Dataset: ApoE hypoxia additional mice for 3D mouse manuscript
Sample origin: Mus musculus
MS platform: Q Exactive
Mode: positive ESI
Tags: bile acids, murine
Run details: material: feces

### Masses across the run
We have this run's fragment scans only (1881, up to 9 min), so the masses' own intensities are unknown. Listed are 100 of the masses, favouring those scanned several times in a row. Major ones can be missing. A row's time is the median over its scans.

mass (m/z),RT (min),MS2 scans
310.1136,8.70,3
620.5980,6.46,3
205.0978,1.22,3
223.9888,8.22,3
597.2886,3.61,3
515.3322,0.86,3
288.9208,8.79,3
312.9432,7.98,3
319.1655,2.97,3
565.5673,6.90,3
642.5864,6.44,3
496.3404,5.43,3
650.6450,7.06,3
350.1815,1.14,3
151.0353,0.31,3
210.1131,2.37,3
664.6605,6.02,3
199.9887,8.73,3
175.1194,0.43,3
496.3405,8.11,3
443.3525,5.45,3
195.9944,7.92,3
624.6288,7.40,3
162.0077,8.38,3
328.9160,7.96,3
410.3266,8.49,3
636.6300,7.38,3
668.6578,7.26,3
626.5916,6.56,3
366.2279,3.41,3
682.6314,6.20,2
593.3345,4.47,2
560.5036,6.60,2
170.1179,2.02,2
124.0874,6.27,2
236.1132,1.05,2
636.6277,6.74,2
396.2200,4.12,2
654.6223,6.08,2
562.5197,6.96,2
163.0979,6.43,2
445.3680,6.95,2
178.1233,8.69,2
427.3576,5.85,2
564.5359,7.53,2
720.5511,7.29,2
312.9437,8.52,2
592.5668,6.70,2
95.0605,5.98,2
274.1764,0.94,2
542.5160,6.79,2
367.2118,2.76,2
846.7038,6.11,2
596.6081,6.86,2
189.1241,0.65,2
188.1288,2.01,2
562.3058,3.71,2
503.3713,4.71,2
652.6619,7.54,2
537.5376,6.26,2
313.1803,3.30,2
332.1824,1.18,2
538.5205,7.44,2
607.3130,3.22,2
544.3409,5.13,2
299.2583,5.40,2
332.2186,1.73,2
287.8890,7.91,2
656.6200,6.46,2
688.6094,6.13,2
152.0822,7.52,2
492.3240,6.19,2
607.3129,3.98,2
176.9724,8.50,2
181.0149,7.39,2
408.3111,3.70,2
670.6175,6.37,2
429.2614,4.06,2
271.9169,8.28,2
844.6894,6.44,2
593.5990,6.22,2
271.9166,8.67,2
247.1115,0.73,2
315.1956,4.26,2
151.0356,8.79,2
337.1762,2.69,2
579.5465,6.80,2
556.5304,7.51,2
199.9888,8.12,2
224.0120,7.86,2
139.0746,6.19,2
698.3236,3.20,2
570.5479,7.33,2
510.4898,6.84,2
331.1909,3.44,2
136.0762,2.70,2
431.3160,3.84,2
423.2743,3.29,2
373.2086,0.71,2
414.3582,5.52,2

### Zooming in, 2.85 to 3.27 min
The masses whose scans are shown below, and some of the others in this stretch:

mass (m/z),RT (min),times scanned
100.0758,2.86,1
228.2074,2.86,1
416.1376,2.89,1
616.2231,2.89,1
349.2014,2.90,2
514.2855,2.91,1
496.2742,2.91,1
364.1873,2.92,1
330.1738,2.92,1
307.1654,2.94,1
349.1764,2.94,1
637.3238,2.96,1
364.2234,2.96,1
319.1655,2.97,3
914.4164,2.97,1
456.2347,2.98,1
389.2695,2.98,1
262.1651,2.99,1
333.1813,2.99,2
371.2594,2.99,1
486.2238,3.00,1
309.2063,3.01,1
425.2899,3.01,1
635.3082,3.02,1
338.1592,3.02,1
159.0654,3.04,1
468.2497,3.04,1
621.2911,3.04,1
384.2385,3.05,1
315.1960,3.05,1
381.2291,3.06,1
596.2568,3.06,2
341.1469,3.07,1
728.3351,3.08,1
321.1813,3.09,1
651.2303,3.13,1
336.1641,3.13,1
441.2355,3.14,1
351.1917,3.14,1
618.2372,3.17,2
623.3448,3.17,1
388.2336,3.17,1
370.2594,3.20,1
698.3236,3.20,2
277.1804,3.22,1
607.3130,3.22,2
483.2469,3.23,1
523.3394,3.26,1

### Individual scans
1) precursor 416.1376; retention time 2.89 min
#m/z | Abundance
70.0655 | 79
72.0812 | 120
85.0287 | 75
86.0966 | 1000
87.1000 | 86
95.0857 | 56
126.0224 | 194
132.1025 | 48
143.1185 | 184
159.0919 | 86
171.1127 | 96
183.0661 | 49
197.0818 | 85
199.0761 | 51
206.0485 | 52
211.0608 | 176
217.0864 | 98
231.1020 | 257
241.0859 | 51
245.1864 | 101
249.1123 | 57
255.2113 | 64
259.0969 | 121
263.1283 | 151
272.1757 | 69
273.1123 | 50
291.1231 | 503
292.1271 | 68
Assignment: C18H26NO8S+; most likely C18H25NO8S as [M+H]+. No structure assigned. A better scan would help confirm this.
Possible structures for C18H25NO8S [M+H]+ (probability):
COC1=C(OC)C(=O)C(CC=C(C)CCC(=O)NCCS(=O)(=O)O)=C(C)C1=O (in silico) 0.15
not listed 0.85

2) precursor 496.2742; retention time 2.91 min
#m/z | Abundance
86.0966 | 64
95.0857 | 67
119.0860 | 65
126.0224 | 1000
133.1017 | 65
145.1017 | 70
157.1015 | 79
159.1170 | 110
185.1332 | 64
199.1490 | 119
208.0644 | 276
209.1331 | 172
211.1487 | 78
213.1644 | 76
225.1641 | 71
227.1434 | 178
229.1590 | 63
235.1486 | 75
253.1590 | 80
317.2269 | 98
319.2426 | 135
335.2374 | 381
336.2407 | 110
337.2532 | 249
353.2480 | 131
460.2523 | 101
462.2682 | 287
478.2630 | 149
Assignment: Neutral losses: H2O to 478.2630, 2 H2O to 460.2523. C26H42NO6S+; most likely C26H43NO7S as [M+H-H2O]+. No structure assigned. Likely class: Steroids and steroid derivatives.
Possible structures (probability):
CC(CCC(=O)NCCS(=O)(=O)O)C1CCC2C3=CCC4CC(O)CCC4(C)C3=CC(O)C21C as [M+H]+ (in silico) 0.10
CC(CCC(=O)NCCS(=O)(=O)O)C1CCC2C3C(O)CC4CC(=O)CCC4(C)C3CC(O)C12C as [M+H-H2O]+ 0.09
not listed 0.81

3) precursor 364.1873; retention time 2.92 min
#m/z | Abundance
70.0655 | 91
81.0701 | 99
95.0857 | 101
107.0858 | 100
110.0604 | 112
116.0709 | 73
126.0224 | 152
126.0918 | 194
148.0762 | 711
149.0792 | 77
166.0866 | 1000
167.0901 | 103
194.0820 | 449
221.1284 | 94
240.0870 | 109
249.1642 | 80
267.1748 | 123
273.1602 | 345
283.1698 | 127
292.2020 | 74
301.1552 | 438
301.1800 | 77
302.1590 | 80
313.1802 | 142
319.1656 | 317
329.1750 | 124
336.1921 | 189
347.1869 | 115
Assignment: Neutral losses: CO to 336.1921, CH3NO to 319.1656. Fragments with one fitting formula: 126.0918 C7H12NO+, 110.0604 C6H8NO+, 107.0858 C8H11+, 95.0857 C7H11+, 81.0701 C6H9+. Ranked ion formulas (unconfirmed): C18H26N3O5+, score 0.62. If right, neutral C18H25N3O5, [M+H]+.

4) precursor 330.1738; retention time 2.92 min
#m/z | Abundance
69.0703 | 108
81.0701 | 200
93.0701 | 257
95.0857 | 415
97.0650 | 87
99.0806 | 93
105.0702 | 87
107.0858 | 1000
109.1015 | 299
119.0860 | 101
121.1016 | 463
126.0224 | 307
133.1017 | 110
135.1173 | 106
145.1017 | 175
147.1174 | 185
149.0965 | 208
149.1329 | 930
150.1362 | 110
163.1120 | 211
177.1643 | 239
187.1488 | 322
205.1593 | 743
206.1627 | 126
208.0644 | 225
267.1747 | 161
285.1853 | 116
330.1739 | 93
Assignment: Best ion formula, uncertain: C16H28NO4S+. A better scan would help confirm this.

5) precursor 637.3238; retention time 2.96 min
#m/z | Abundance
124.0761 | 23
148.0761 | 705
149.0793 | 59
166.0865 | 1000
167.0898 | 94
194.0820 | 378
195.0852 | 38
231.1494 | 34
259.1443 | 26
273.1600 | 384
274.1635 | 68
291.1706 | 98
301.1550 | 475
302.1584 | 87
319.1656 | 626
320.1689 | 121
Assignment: Best ion formula, uncertain: C34H45N4O8+.

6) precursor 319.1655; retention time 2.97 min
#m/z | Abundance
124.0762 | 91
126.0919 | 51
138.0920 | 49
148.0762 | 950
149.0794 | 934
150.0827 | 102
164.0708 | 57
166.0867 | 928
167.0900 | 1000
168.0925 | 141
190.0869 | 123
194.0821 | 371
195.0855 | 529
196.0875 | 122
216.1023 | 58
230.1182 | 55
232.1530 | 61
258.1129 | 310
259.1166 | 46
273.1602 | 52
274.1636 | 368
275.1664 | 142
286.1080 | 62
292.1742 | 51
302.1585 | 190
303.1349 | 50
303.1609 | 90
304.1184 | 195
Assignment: Ion formula C17H23N2O4+; adduct and structure open. A better scan would help confirm this.

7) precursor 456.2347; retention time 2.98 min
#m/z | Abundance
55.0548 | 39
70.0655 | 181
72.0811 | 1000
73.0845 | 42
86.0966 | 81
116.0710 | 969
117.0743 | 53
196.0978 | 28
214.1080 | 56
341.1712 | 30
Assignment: Fragments with one fitting formula: 116.0710 C5H10NO2+, 86.0966 C5H12N+, 72.0811 C4H10N+, 70.0655 C4H8N+. Possible markers: 70.0655 (proline immonium). Ranked ion formulas (unconfirmed): C21H34N3O8+, score 0.66. If right, neutral C21H33N3O8, [M+H]+.

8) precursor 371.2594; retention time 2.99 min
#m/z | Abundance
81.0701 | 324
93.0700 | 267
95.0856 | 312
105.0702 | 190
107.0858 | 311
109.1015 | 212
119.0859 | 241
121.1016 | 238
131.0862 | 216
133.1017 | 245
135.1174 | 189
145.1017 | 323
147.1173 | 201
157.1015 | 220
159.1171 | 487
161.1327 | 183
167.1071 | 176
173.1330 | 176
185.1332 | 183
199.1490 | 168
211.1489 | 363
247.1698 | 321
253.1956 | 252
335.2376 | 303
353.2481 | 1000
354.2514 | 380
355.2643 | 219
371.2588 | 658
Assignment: Neutral losses: H2O to 353.2481, 2 H2O to 335.2376. Fragments with one fitting formula: 159.1171 C12H15+, 145.1017 C11H13+, 107.0858 C8H11+, 95.0856 C7H11+, 81.0701 C6H9+.

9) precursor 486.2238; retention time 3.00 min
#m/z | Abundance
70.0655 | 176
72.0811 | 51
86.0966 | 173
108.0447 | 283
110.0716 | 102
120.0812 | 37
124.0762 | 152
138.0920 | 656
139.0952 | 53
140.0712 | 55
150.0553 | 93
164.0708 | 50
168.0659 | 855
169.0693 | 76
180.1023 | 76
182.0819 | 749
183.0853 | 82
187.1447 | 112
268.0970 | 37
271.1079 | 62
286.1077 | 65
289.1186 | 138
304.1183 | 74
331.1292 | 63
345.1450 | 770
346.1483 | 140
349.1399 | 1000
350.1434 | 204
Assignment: Fragments with one fitting formula: 168.0659 C8H10NO3+, 138.0920 C8H12NO+, 108.0447 C6H6NO+, 86.0966 C5H12N+, 70.0655 C4H8N+. Possible markers: 86.0966 (leucine or isoleucine immonium), 70.0655 (proline immonium). Ranked ion formulas (unconfirmed): C25H32N3O7+, score 0.48.

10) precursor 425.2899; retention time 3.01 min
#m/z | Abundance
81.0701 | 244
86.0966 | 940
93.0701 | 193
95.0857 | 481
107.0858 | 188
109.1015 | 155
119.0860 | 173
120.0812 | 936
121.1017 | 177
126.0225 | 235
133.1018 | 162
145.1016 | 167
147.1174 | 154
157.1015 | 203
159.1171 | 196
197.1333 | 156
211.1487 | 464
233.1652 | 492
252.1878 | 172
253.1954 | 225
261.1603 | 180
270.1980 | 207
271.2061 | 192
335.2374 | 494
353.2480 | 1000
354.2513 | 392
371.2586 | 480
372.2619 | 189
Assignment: Neutral losses: 3 H2O to 371.2586. Fragments with one fitting formula: 157.1015 C12H13+, 120.0812 C8H10N+, 95.0857 C7H11+, 86.0966 C5H12N+, 81.0701 C6H9+. Possible markers: 120.0812 (phenylalanine immonium), 86.0966 (leucine or isoleucine immonium).

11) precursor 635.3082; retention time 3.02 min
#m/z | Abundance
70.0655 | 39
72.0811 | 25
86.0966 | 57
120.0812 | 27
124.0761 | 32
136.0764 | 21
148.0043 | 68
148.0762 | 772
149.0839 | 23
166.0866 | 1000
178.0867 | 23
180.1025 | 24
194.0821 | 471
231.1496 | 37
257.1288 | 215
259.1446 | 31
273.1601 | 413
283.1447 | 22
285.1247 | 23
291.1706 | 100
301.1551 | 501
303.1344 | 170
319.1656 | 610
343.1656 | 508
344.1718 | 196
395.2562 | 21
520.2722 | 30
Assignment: Best ion formula, uncertain: C34H43N4O8+.

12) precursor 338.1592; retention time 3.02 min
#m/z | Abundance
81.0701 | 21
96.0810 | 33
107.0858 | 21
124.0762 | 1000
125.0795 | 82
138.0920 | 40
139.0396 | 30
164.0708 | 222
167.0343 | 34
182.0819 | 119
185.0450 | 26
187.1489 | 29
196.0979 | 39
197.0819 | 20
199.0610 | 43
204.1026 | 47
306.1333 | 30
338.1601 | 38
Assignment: C17H24NO6+; most likely C17H23NO6 as [M+H]+. No structure assigned.

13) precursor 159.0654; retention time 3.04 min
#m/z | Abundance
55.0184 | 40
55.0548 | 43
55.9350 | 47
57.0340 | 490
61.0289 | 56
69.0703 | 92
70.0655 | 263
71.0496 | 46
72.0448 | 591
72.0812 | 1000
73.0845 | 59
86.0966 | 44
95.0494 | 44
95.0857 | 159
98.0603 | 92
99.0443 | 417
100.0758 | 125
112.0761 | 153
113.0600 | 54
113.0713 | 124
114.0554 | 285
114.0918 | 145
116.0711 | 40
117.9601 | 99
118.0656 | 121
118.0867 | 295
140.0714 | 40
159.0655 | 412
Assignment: Neutral losses: C2H4O2 to 99.0443. Fragments with one fitting formula: 114.0554 C5H8NO2+, 113.0713 C5H9N2O+, 99.0443 C5H7O2+, 69.0703 C5H9+, 57.0340 C3H5O+.

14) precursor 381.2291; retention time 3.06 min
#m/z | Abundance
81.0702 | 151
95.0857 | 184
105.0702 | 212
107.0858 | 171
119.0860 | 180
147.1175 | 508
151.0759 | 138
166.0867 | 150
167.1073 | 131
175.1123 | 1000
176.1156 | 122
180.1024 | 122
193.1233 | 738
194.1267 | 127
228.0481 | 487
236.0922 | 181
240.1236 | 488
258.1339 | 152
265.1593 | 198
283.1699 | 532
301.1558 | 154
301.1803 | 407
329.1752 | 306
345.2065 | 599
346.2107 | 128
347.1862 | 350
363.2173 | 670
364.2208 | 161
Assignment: Fragments with one fitting formula: 147.1175 C11H15+, 119.0860 C9H11+, 107.0858 C8H11+, 105.0702 C8H9+, 95.0857 C7H11+.

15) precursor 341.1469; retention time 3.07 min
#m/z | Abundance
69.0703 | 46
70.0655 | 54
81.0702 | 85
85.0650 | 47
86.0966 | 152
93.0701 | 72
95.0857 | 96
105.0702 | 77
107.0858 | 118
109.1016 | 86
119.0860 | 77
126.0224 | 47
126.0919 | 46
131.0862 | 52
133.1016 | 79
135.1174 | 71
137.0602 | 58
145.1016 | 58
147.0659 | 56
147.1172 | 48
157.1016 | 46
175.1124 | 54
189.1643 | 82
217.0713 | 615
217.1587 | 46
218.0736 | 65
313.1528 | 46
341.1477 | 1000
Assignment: Best ion formula, uncertain: C17H22N2NaO4+. Another ion of the same compound would help confirm this.

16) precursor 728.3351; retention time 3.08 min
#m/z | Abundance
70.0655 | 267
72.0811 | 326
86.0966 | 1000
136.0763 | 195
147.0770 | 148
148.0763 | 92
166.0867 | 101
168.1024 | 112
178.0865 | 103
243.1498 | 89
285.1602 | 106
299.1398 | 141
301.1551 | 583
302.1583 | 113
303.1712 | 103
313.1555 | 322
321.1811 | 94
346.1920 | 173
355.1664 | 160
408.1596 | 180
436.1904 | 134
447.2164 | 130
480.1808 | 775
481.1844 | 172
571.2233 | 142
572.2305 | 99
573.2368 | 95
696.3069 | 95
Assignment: Fragments with one fitting formula: 147.0770 C5H11N2O3+, 136.0763 C8H10NO+, 86.0966 C5H12N+, 72.0811 C4H10N+, 70.0655 C4H8N+. Possible markers: 136.0763 (tyrosine immonium), 86.0966 (leucine or isoleucine immonium), 70.0655 (proline immonium).

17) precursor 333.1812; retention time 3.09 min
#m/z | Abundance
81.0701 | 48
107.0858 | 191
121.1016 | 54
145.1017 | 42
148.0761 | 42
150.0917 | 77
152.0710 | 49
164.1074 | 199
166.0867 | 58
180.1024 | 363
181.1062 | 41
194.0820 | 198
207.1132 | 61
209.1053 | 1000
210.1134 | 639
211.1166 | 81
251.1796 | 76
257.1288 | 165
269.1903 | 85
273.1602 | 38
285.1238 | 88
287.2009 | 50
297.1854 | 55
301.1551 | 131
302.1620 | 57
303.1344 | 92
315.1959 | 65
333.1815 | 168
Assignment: Neutral losses: CH4O to 301.1551. Best ion formula, uncertain: C18H25N2O4+.

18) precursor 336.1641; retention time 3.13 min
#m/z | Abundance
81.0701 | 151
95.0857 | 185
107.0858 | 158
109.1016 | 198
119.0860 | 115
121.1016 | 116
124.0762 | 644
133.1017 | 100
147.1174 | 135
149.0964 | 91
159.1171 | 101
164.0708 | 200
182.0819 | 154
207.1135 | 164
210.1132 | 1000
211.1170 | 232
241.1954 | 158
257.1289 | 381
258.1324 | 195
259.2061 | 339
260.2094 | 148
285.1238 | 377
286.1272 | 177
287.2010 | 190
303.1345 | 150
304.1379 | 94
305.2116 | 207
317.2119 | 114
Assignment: Fragments with one fitting formula: 124.0762 C7H10NO+, 109.1016 C8H13+, 107.0858 C8H11+, 95.0857 C7H11+, 81.0701 C6H9+.

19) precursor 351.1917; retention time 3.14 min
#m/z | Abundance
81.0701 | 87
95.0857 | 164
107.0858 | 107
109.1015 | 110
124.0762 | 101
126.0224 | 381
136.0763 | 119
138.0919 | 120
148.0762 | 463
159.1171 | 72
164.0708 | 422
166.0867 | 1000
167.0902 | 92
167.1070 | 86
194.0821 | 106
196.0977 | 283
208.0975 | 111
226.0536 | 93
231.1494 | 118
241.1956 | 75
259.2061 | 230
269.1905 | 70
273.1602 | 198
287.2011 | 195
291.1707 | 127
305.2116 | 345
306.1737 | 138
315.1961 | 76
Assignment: Neutral losses: C2H4O2 to 291.1707. Best ion formula, uncertain: C18H27N2O5+.

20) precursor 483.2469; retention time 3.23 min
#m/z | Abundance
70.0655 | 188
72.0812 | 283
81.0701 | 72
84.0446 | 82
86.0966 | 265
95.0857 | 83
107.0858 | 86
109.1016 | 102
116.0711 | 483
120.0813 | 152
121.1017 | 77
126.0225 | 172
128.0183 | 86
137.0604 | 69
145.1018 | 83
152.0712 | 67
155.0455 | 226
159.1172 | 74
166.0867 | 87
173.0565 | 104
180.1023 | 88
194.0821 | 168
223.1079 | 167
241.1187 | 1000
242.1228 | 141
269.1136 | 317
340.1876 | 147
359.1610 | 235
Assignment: Fragments with one fitting formula: 155.0455 C6H7N2O3+, 116.0711 C5H10NO2+, 86.0966 C5H12N+, 72.0812 C4H10N+, 70.0655 C4H8N+. Possible markers: 86.0966 (leucine or isoleucine immonium), 70.0655 (proline immonium).

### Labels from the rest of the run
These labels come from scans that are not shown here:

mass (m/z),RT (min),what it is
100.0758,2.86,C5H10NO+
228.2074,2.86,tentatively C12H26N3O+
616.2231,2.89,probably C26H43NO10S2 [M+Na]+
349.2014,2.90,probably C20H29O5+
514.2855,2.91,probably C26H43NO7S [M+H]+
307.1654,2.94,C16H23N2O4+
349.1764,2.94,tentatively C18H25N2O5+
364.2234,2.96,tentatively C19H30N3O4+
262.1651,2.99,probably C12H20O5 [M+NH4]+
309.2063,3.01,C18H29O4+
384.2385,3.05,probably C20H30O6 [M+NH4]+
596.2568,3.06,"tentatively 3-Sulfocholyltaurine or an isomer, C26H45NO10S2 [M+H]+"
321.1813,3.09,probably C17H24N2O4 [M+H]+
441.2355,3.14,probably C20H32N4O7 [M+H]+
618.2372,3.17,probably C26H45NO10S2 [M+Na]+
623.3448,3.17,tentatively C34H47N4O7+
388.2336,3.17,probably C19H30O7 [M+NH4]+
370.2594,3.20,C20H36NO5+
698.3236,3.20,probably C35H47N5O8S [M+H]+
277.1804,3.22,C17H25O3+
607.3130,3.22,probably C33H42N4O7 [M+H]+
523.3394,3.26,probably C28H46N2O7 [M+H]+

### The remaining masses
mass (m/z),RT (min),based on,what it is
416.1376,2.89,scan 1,probably C18H25NO8S [M+H]+
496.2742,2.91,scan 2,probably C26H43NO7S [M+H-H2O]+
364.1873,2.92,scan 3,unlabelled
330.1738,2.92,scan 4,tentatively C16H28NO4S+
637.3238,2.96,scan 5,tentatively C34H45N4O8+
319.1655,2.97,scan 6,probably C17H23N2O4+
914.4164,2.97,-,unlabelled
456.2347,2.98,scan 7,unlabelled
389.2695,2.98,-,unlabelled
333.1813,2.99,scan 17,tentatively C18H25N2O4+
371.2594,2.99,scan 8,unlabelled
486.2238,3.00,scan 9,unlabelled
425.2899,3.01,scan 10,unlabelled
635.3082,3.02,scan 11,tentatively C34H43N4O8+
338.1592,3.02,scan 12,probably C17H23NO6 [M+H]+
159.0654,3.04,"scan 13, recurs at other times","unlabelled (perhaps background, or a peak's tail)"
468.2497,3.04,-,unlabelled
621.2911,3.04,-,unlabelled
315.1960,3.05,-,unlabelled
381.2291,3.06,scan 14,unlabelled
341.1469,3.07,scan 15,tentatively C17H22N2NaO4+
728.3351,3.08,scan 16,unlabelled
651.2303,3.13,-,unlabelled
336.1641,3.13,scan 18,unlabelled
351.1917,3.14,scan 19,tentatively C18H27N2O5+
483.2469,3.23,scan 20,unlabelled